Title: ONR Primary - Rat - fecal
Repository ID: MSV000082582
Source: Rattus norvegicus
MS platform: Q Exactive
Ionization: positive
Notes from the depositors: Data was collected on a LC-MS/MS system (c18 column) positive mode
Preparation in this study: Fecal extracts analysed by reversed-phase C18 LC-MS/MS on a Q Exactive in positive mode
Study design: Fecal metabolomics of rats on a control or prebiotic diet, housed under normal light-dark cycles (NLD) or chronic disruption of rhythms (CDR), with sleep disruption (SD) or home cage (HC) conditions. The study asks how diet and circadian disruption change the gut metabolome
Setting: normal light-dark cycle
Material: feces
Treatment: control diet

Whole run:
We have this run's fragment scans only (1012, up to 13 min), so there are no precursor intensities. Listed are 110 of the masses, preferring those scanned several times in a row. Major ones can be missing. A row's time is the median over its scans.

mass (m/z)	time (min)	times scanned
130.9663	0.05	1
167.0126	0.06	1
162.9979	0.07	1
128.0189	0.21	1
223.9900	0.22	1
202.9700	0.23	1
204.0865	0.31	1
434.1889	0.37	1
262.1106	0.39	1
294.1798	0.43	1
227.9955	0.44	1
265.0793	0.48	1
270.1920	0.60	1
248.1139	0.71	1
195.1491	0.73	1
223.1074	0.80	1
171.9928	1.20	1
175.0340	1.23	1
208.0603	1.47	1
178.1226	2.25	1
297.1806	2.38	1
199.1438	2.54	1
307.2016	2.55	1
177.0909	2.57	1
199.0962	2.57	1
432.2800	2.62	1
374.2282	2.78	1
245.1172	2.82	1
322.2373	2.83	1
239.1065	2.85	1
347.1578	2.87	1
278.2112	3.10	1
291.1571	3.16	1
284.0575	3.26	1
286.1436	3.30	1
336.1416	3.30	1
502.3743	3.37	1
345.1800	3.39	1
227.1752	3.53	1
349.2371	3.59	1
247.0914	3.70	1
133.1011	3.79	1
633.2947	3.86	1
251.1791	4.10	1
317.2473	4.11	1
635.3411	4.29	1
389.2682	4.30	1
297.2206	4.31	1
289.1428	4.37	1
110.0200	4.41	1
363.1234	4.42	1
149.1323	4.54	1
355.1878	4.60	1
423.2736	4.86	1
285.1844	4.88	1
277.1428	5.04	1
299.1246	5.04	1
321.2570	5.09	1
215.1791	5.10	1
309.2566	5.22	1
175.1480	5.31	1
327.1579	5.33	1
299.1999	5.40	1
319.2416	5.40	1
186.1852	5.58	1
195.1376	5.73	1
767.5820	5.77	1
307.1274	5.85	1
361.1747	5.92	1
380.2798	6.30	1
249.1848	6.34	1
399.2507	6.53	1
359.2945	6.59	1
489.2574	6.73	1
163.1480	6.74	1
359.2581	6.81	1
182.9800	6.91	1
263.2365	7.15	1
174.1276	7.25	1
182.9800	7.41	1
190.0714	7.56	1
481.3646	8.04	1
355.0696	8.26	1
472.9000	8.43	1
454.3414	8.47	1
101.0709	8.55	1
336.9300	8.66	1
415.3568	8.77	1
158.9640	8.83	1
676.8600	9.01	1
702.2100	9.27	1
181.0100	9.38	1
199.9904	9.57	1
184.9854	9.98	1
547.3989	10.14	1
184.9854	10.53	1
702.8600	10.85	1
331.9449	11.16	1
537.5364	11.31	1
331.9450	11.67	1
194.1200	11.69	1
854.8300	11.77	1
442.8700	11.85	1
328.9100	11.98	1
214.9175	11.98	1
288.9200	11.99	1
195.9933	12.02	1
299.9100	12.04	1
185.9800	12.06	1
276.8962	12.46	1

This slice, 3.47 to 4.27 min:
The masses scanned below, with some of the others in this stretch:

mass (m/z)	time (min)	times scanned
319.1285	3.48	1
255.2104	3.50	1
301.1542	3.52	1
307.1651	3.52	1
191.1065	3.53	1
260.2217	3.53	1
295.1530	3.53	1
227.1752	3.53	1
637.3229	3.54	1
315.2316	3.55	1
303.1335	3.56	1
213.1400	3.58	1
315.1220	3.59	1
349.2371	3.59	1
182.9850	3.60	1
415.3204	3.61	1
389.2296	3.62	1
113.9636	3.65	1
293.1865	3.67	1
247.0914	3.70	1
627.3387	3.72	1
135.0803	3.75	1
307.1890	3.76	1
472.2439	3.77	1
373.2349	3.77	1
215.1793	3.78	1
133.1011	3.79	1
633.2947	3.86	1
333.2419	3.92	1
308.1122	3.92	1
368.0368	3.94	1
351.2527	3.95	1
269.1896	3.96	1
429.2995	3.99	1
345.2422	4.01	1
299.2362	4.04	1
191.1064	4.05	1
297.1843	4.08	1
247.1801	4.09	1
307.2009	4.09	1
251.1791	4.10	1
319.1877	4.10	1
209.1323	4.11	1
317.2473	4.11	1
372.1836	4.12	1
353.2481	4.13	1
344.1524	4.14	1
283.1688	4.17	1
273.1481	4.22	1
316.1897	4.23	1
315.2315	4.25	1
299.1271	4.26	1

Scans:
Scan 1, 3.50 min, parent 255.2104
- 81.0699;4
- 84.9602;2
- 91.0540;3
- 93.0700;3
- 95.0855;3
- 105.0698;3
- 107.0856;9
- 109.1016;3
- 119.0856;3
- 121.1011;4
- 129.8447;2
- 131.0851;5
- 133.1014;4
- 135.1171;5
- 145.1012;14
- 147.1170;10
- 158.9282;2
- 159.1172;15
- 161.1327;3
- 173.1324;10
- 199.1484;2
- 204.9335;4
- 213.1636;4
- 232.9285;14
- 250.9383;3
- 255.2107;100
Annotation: Composition C19H27+; not identified further.
Ranked candidates for C19H30O2 [M+H-2H2O]+: CC12C=CCC1C1C(O)CC3CC(O)CCC3(C)C1CC2 0.08; CC12C=CC3C(CCC4CC(O)CCC43C)C1CCC2O 0.05; Cetadiol, CC12CCC3C(CC=C4CC(O)CCC43C)C1CC(O)C2 0.03; other 0.84
Peak formulas, by exact mass: 255.2107 C19H27+ (precursor); 213.1636 C16H21+ (C3H6 lost); 199.1484 C15H19+ (C4H8 lost); 173.1324 C13H17+ (C6H10 lost); 161.1327 C12H17+ (C7H10 lost); 159.1172 C12H15+ (C7H12 lost); 147.1170 C11H15+; 145.1012 C11H13+; 135.1171 C10H15+; 133.1014 C10H13+; 131.0851 C10H11+; 121.1011 C9H13+; 119.0856 C9H11+; 109.1016 C8H13+; 107.0856 C8H11+; 105.0698 C8H9+; 95.0855 C7H11+; 93.0700 C7H9+; 91.0540 C7H7+; 81.0699 C6H9+

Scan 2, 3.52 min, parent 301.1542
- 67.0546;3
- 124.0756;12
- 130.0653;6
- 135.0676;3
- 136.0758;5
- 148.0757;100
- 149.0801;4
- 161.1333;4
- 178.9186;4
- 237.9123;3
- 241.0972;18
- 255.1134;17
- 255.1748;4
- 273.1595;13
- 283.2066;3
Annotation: Composition C17H21N2O3+; not identified further.
Peak formulas, by exact mass: 273.1595 C16H21N2O2+ (CO lost); 255.1134 C15H15N2O2+ (C2H6O lost); 241.0972 C14H13N2O2+ (C3H8O lost); 148.0757 C9H10NO+; 136.0758 C8H10NO+; 130.0653 C9H8N+; 124.0756 C7H10NO+

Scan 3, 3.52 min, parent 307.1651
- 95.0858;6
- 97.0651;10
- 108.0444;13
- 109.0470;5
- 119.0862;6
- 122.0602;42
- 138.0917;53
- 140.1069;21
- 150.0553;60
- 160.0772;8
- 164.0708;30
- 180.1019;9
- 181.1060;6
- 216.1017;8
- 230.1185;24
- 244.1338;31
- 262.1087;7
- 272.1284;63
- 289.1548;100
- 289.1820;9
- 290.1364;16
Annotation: Composition C16H23N2O4+; not identified further.
Peak formulas, by exact mass: 289.1548 C16H21N2O3+ (H2O lost); 272.1284 C16H18NO3+ (H2O + NH3 lost); 262.1087 C14H16NO4+ (C2H7N lost); 244.1338 C15H18NO2+ (CH5NO2 lost); 230.1185 C14H16NO2+ (C2H7NO2 lost); 216.1017 C13H14NO2+ (C3H9NO2 lost); 180.1019 C10H14NO2+; 164.0708 C9H10NO2+; 150.0553 C8H8NO2+; 140.1069 C8H14NO+; 138.0917 C8H12NO+; 122.0602 C7H8NO+; 119.0862 C9H11+; 108.0444 C6H6NO+; 97.0651 C6H9O+; 95.0858 C7H11+

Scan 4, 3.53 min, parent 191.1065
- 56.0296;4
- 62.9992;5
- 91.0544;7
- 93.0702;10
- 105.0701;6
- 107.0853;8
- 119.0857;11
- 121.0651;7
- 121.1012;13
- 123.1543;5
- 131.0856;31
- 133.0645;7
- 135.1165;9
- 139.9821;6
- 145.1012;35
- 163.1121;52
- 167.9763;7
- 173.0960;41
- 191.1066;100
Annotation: Composition C12H15O2+; not identified further.
Peak formulas, by exact mass: 191.1066 C12H15O2+ (precursor); 173.0960 C12H13O+ (H2O lost); 163.1121 C11H15O+ (CO lost); 145.1012 C11H13+ (CH2O2 lost); 135.1165 C10H15+ (C2O2 lost); 133.0645 C9H9O+ (C3H6O lost); 131.0856 C10H11+ (C2H4O2 lost); 121.1012 C9H13+ (C3H2O2 lost); 121.0651 C8H9O+ (C4H6O lost); 119.0857 C9H11+ (C3H4O2 lost); 107.0853 C8H11+ (C4H4O2 lost); 105.0701 C8H9+ (C4H6O2 lost); 93.0702 C7H9+ (C5H6O2 lost); 91.0544 C7H7+

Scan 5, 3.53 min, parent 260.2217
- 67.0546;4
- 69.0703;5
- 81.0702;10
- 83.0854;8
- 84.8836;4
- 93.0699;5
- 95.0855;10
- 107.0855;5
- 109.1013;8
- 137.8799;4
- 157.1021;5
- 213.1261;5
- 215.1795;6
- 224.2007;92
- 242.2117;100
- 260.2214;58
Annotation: Likely formula C14H29NO3 ([M+H]+, ion C14H30NO3+). Class: Fatty Acyls.
Peak formulas, by exact mass: 260.2214 C14H30NO3+ (precursor); 242.2117 C14H28NO2+ (H2O lost); 224.2007 C14H26NO+ (2 H2O lost); 109.1013 C8H13+; 107.0855 C8H11+; 95.0855 C7H11+; 93.0699 C7H9+; 83.0854 C6H11+; 81.0702 C6H9+; 69.0703 C5H9+; 67.0546 C5H7+

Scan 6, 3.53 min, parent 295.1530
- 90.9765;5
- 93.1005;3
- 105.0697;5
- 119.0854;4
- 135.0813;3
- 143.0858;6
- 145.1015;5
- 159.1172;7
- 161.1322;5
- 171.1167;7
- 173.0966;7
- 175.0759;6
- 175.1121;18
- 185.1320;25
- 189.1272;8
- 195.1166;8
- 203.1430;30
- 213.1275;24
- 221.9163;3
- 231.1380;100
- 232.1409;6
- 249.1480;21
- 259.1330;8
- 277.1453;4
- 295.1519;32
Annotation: Likely formula C16H22O5 ([M+H]+, ion C16H23O5+). A better scan would help confirm this.
Ranked candidates for C16H22O5 [M+H]+: CC1=C(C=O)OC2OC3(C)CCC4C(C)CCC1C24OO3 0.21; CC=C1C(=O)OC2OC3(C)CCC4C(C)CCC1C24OO3 0.06; CC1CCC2C(C)C(=O)OC3OC4(C)CCC1C32C(=O)O4 0.05; CC1=C2CC(O)C(C)(O)C2C(C)C2C(C)C(=O)OC2C1=O 0.04; other 0.64
Peak formulas, by exact mass: 295.1519 C16H23O5+ (precursor); 259.1330 C16H19O3+ (2 H2O lost); 249.1480 C15H21O3+ (CH2O2 lost); 231.1380 C15H19O2+ (CH2O2 + H2O lost); 213.1275 C15H17O+; 203.1430 C14H19O+ (C2H4O4 lost); 195.1166 C15H15+; 189.1272 C13H17O+; 185.1320 C14H17+; 175.1121 C12H15O+; 175.0759 C11H11O2+; 173.0966 C12H13O+; 171.1167 C13H15+; 161.1322 C12H17+; 159.1172 C12H15+; 145.1015 C11H13+; 143.0858 C11H11+; 105.0697 C8H9+

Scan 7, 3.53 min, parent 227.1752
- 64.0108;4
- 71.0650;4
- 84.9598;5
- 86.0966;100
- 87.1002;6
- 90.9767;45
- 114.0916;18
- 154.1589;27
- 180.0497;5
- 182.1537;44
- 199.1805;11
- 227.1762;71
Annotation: Likely formula C12H22N2O2 ([M+H]+, ion C12H23N2O2+). Class: Carboxylic acids and derivatives.
Ranked candidates for C12H22N2O2 [M+H]+: Cyclo(L-leucyl-leucyl), CC(C)CC1NC(=O)C(CC(C)C)NC1=O 0.44; Cyclo-(Leu-Ile), CCC(C)C1N=C(O)C(CC(C)C)N=C1O 0.10; cyclo(L-isoleucyl-isoleucyl), CCC(C)C1NC(=O)C(C(C)CC)NC1=O 0.06; other 0.40
Peak formulas, by exact mass: 227.1762 C12H23N2O2+ (precursor); 199.1805 C11H23N2O+ (CO lost); 182.1537 C11H20NO+ (CH3NO lost); 154.1589 C10H20N+ (C2H3NO2 lost); 114.0916 C6H12NO+; 86.0966 C5H12N+

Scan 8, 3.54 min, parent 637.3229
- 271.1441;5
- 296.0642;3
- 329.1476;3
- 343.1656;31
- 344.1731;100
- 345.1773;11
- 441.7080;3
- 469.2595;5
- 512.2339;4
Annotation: Likely formula C17H22N2O4 ([2M+H]+, ion C34H45N4O8+). This ion alone may not settle the call.
Peak formulas, by exact mass: 344.1731 C19H24N2O4+•; 343.1656 C19H23N2O4+; 271.1441 C16H19N2O2+

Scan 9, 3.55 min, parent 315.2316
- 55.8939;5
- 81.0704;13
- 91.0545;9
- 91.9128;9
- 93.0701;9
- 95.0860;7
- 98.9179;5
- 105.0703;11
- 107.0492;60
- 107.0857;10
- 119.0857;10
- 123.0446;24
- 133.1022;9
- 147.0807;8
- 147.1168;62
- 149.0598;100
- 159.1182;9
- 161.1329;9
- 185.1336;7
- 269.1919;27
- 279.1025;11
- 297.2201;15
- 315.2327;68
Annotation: Composition C21H31O2+; not identified further.
Ranked candidates: Alfaxalone, CC(=O)C1CCC2C3CCC4CC(O)CCC4(C)C3C(=O)CC12C as [M+H-H2O]+ 0.07; 16-Dehydropregnenolone, CC(=O)C1=CCC2C3CC=C4CC(O)CCC4(C)C3CCC12C as [M+H]+ 0.06; 17alpha-hydroxypregnenolone, CC(=O)C1(O)CCC2C3CC=C4CC(O)CCC4(C)C3CCC21C as [M+H-H2O]+ 0.04; other 0.83
Peak formulas, by exact mass: 315.2327 C21H31O2+ (precursor); 297.2201 C21H29O+ (H2O lost); 161.1329 C12H17+; 149.0598 C9H9O2+; 147.1168 C11H15+; 147.0807 C10H11O+; 133.1022 C10H13+; 123.0446 C7H7O2+; 119.0857 C9H11+; 107.0857 C8H11+; 107.0492 C7H7O+; 105.0703 C8H9+; 95.0860 C7H11+; 93.0701 C7H9+; 91.0545 C7H7+; 81.0704 C6H9+

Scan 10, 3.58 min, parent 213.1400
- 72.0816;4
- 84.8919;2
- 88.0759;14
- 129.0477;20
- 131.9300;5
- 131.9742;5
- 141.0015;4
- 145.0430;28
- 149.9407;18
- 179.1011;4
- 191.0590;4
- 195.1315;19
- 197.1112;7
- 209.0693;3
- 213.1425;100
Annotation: Unassigned.

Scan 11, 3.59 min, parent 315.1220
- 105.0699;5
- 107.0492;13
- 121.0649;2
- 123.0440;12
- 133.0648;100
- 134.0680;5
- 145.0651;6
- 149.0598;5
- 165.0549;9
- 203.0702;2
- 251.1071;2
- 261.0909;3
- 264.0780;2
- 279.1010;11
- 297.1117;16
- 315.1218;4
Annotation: Likely formula C18H18O5 ([M+H]+, ion C18H19O5+). Class: Furanoid lignans.
Ranked candidates for C18H18O5 [M+H]+: 5-Hydroxyenterolactone, O=C1OCC(Cc2cccc(O)c2)C1Cc1cc(O)cc(O)c1 0.26; 4'-Hydroxyenterolactone, O=C1OCC(Cc2ccc(O)c(O)c2)C1Cc1cccc(O)c1 0.10; 4-Hydroxyenterolactone, O=C1OCC(Cc2cccc(O)c2)C1Cc1ccc(O)c(O)c1 0.08; 6'-Hydroxyenterolactone, O=C1OCC(Cc2cc(O)ccc2O)C1Cc1cccc(O)c1 0.04; 6-Hydroxyenterolactone, O=C1OCC(Cc2cccc(O)c2)C1Cc1cc(O)ccc1O 0.04; other 0.48
Peak formulas, by exact mass: 315.1218 C18H19O5+ (precursor); 297.1117 C18H17O4+ (H2O lost); 279.1010 C18H15O3+ (2 H2O lost); 165.0549 C9H9O3+; 149.0598 C9H9O2+; 145.0651 C10H9O+; 133.0648 C9H9O+; 123.0440 C7H7O2+; 107.0492 C7H7O+; 105.0699 C8H9+

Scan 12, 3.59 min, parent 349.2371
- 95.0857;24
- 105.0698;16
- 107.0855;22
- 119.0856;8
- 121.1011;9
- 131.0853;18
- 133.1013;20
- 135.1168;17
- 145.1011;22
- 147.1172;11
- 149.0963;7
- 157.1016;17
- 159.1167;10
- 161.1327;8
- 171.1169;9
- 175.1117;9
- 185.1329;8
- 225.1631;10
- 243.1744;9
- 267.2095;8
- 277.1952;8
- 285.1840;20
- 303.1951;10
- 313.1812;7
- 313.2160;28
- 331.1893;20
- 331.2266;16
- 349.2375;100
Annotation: Tentatively Alfadolone, CC12CC(=O)C3C(CCC4CC(O)CCC43C)C1CCC2C(=O)CO (C21H32O4, [M+H]+).
Ranked candidates: Alfadolone, CC12CC(=O)C3C(CCC4CC(O)CCC43C)C1CCC2C(=O)CO as [M+H]+ 0.61; CC(=O)C1(O)CCC2C3CCC4CC(O)CCC4(C)C3C(=O)CC21C as [M+H]+ 0.10; CC12CCC(O)CC1CCC1C2C(O)CC2(C)C1CCC2(O)C(=O)CO as [M+H-H2O]+ 0.09; CC12CCCC=C1CCC1C2C(O)CC2(C)C1CCC2(O)C(=O)CO as [M+H]+ 0.07; 17alpha,21-Dihydroxypregnenolone, CC12CCC(O)CC1=CCC1C2CCC2(C)C1CCC2(O)C(=O)CO as [M+H]+ 0.05; other 0.08
Peak formulas, by exact mass: 349.2375 C21H33O4+ (precursor); 331.2266 C21H31O3+ (H2O lost); 313.2160 C21H29O2+ (2 H2O lost); 303.1951 C19H27O3+ (C2H6O lost); 285.1840 C19H25O2+; 277.1952 C21H25+; 243.1744 C17H23O+; 185.1329 C14H17+; 175.1117 C12H15O+; 171.1169 C13H15+; 161.1327 C12H17+; 159.1167 C12H15+; 157.1016 C12H13+; 149.0963 C10H13O+; 147.1172 C11H15+; 145.1011 C11H13+; 135.1168 C10H15+; 133.1013 C10H13+; 131.0853 C10H11+; 121.1011 C9H13+; 119.0856 C9H11+; 107.0855 C8H11+; 105.0698 C8H9+; 95.0857 C7H11+

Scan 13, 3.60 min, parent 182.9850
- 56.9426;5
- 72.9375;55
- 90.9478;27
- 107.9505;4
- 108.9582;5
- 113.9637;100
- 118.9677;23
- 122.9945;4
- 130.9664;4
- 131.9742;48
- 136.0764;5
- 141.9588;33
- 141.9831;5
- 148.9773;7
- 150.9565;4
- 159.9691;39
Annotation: Reads as inorganic or metal-containing ion.

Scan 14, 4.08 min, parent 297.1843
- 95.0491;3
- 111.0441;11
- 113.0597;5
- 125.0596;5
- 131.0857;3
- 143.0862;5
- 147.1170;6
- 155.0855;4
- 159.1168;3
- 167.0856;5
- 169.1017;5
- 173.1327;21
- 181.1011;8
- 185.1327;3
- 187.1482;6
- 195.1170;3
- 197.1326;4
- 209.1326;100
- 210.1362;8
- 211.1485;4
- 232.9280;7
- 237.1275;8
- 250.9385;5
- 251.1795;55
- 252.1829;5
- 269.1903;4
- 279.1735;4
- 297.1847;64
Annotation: Likely formula C20H24O2 ([M+H]+, ion C20H25O2+).
Ranked candidates for C20H24O2 [M+H]+: CC(C)c1ccc2c(c1)CCC1C3=C(CCC21C)C(=O)OC3 0.44; other 0.56
Peak formulas, by exact mass: 297.1847 C20H25O2+ (precursor); 279.1735 C20H23O+ (H2O lost); 269.1903 C19H25O+ (CO lost); 251.1795 C19H23+ (CH2O2 lost); 237.1275 C17H17O+ (C3H8O lost); 209.1326 C16H17+ (C4H8O2 lost); 187.1482 C14H19+; 181.1011 C14H13+; 173.1327 C13H17+; 169.1017 C13H13+; 167.0856 C13H11+; 147.1170 C11H15+; 143.0862 C11H11+; 125.0596 C7H9O2+; 113.0597 C6H9O2+; 111.0441 C6H7O2+

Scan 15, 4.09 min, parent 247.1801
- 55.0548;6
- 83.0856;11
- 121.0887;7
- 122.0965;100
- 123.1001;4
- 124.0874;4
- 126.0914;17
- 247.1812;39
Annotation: Composition C15H23N2O+; not identified further.
Peak formulas, by exact mass: 247.1812 C15H23N2O+ (precursor); 126.0914 C7H12NO+; 122.0965 C8H12N+; 83.0856 C6H11+; 55.0548 C4H7+

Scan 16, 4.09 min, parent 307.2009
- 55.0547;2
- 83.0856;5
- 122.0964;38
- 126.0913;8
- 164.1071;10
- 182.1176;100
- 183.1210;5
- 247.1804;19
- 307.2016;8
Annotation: Best ion formula, uncertain: C17H27N2O3+.
Peak formulas, by exact mass: 307.2016 C17H27N2O3+ (precursor); 247.1804 C15H23N2O+ (C2H4O2 lost); 182.1176 C10H16NO2+; 164.1071 C10H14NO+; 126.0913 C7H12NO+; 122.0964 C8H12N+; 83.0856 C6H11+

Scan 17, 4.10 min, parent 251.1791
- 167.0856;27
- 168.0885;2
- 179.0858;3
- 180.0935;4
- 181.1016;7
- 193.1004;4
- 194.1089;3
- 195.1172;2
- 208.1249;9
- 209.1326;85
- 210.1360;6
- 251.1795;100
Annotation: Composition C19H23+; not identified further.
Peak formulas, by exact mass: 251.1795 C19H23+ (precursor); 209.1326 C16H17+ (C3H6 lost); 208.1249 C16H16+•; 193.1004 C15H13+ (C4H10 lost); 181.1016 C14H13+ (C5H10 lost); 167.0856 C13H11+ (C6H12 lost)

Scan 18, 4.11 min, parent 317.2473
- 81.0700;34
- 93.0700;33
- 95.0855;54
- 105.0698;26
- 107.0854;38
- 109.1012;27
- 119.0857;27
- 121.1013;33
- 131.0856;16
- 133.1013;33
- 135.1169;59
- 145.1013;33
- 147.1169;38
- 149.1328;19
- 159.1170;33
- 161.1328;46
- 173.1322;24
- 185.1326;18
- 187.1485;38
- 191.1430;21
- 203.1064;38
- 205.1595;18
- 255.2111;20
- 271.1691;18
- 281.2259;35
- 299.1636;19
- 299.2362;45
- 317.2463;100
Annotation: Composition C21H33O2+; not identified further. Class: Steroids and steroid derivatives.
Ranked candidates for C21H32O2 [M+H]+: 3-Hydroxypregn-14-ene-20-one, CC(=O)C1CC=C2C3CCC4CC(O)CCC4(C)C3CCC21C 0.23; CC12CCC(O)CC1CCC1C2=CCC2(C)C(CC=O)CCC12 0.06; CC12CCC3C(C(=O)CC4CCCCC43C)C1CCC2CC=O 0.06; other 0.65
Peak formulas, by exact mass: 317.2463 C21H33O2+ (precursor); 299.2362 C21H31O+ (H2O lost); 281.2259 C21H29+ (2 H2O lost); 255.2111 C19H27+ (C2H6O2 lost); 205.1595 C14H21O+; 203.1064 C13H15O2+; 191.1430 C13H19O+; 187.1485 C14H19+; 185.1326 C14H17+; 173.1322 C13H17+; 161.1328 C12H17+; 159.1170 C12H15+; 149.1328 C11H17+; 147.1169 C11H15+; 145.1013 C11H13+; 135.1169 C10H15+; 133.1013 C10H13+; 131.0856 C10H11+; 121.1013 C9H13+; 119.0857 C9H11+; 109.1012 C8H13+; 107.0854 C8H11+; 105.0698 C8H9+; 95.0855 C7H11+; 93.0700 C7H9+; 81.0700 C6H9+

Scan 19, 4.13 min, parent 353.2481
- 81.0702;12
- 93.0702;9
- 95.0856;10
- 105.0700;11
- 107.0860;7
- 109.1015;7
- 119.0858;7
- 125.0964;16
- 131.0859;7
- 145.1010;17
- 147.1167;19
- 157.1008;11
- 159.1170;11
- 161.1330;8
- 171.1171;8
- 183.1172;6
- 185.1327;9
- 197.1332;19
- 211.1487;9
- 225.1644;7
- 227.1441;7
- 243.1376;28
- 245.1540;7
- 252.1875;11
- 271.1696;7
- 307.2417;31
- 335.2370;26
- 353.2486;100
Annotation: Composition C24H33O2+; not identified further. Class: Steroids and steroid derivatives.
Peak formulas, by exact mass: 353.2486 C24H33O2+ (precursor); 335.2370 C24H31O+ (H2O lost); 307.2417 C23H31+ (CH2O2 lost); 271.1696 C18H23O2+ (C6H10 lost); 252.1875 C19H24+•; 245.1540 C16H21O2+; 243.1376 C16H19O2+; 227.1441 C16H19O+; 225.1644 C17H21+; 211.1487 C16H19+; 197.1332 C15H17+; 185.1327 C14H17+; 183.1172 C14H15+; 171.1171 C13H15+; 161.1330 C12H17+; 159.1170 C12H15+; 157.1008 C12H13+; 147.1167 C11H15+; 145.1010 C11H13+; 131.0859 C10H11+; 125.0964 C8H13O+; 119.0858 C9H11+; 109.1015 C8H13+; 107.0860 C8H11+; 105.0700 C8H9+; 95.0856 C7H11+; 93.0702 C7H9+; 81.0702 C6H9+

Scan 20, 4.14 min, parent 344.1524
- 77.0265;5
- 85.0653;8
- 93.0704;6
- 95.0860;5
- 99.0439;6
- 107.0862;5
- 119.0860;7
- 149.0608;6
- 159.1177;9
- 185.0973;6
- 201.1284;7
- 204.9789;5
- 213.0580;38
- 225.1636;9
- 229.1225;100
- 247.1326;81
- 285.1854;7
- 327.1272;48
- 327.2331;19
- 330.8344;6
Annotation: Likely formula C16H22O5S ([M+NH4]+, ion C16H26NO5S+).
Peak formulas, by exact mass: 327.1272 C16H23O5S+ (NH3 lost); 247.1326 C15H19O3+; 229.1225 C15H17O2+; 213.0580 C10H13O3S+; 201.1284 C14H17O+; 159.1177 C12H15+; 119.0860 C9H11+; 107.0862 C8H11+; 99.0439 C5H7O2+; 95.0860 C7H11+; 93.0704 C7H9+; 85.0653 C5H9O+

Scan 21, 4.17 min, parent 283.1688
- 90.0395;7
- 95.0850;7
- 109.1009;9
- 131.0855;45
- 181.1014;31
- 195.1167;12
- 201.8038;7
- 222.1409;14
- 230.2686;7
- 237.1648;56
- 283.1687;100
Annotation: Composition C19H23O2+; not identified further.
Peak formulas, by exact mass: 283.1687 C19H23O2+ (precursor); 237.1648 C18H21+ (CH2O2 lost); 222.1409 C17H18+•; 195.1167 C15H15+ (C4H8O2 lost); 181.1014 C14H13+; 131.0855 C10H11+; 109.1009 C8H13+; 95.0850 C7H11+

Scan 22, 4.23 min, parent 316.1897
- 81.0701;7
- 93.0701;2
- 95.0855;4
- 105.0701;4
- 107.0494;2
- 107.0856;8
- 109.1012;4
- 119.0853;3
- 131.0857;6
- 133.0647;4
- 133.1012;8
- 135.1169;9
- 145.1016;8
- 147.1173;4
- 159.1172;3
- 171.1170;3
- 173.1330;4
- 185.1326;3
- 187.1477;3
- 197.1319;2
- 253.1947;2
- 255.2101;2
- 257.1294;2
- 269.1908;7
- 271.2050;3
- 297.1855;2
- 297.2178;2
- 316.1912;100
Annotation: Best ion formula, uncertain: C19H26NO3+.
Peak formulas, by exact mass: 316.1912 C19H26NO3+ (precursor); 197.1319 C15H17+; 187.1477 C14H19+; 185.1326 C14H17+; 173.1330 C13H17+; 171.1170 C13H15+; 159.1172 C12H15+; 147.1173 C11H15+; 145.1016 C11H13+; 135.1169 C10H15+; 133.1012 C10H13+; 133.0647 C9H9O+; 131.0857 C10H11+; 119.0853 C9H11+; 109.1012 C8H13+; 107.0856 C8H11+; 107.0494 C7H7O+; 105.0701 C8H9+; 95.0855 C7H11+; 93.0701 C7H9+; 81.0701 C6H9+

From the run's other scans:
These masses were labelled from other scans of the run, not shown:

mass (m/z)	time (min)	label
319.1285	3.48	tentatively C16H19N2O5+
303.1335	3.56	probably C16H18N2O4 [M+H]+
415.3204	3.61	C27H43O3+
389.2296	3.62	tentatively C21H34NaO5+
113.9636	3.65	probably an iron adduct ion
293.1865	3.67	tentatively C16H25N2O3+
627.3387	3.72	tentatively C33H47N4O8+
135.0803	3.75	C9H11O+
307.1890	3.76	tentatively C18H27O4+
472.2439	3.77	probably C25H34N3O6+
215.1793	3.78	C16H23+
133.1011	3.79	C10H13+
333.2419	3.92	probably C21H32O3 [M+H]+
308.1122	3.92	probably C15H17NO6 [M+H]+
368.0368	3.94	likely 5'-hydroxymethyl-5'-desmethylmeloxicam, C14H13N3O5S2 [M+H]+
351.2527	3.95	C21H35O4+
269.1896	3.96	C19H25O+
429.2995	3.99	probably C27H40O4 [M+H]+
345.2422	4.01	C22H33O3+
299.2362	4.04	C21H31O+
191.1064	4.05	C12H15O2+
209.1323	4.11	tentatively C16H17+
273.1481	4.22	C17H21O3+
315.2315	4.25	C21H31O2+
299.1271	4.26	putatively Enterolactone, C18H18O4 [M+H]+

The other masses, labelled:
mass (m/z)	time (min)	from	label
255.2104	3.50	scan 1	C19H27+
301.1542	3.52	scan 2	C17H21N2O3+
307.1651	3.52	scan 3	C16H23N2O4+
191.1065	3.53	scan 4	C12H15O2+
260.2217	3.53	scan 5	probably C14H29NO3 [M+H]+
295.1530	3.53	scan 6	probably C16H22O5 [M+H]+
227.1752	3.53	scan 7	probably C12H22N2O2 [M+H]+
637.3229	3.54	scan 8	probably C17H22N2O4 [2M+H]+
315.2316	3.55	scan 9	C21H31O2+
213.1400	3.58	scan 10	unassigned
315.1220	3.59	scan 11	probably C18H18O5 [M+H]+
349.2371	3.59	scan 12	tentatively Alfadolone, C21H32O4 [M+H]+
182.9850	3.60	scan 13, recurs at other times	probably an inorganic or metal-containing ion (perhaps background, or a peak's tail)
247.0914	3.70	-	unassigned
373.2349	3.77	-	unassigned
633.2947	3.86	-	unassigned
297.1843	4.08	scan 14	probably C20H24O2 [M+H]+
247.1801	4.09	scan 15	C15H23N2O+
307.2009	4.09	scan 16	tentatively C17H27N2O3+
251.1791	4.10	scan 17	C19H23+
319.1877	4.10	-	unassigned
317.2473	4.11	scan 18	C21H33O2+
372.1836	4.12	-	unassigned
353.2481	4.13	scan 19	C24H33O2+
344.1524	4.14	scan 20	probably C16H22O5S [M+NH4]+
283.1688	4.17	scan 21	C19H23O2+
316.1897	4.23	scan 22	tentatively C19H26NO3+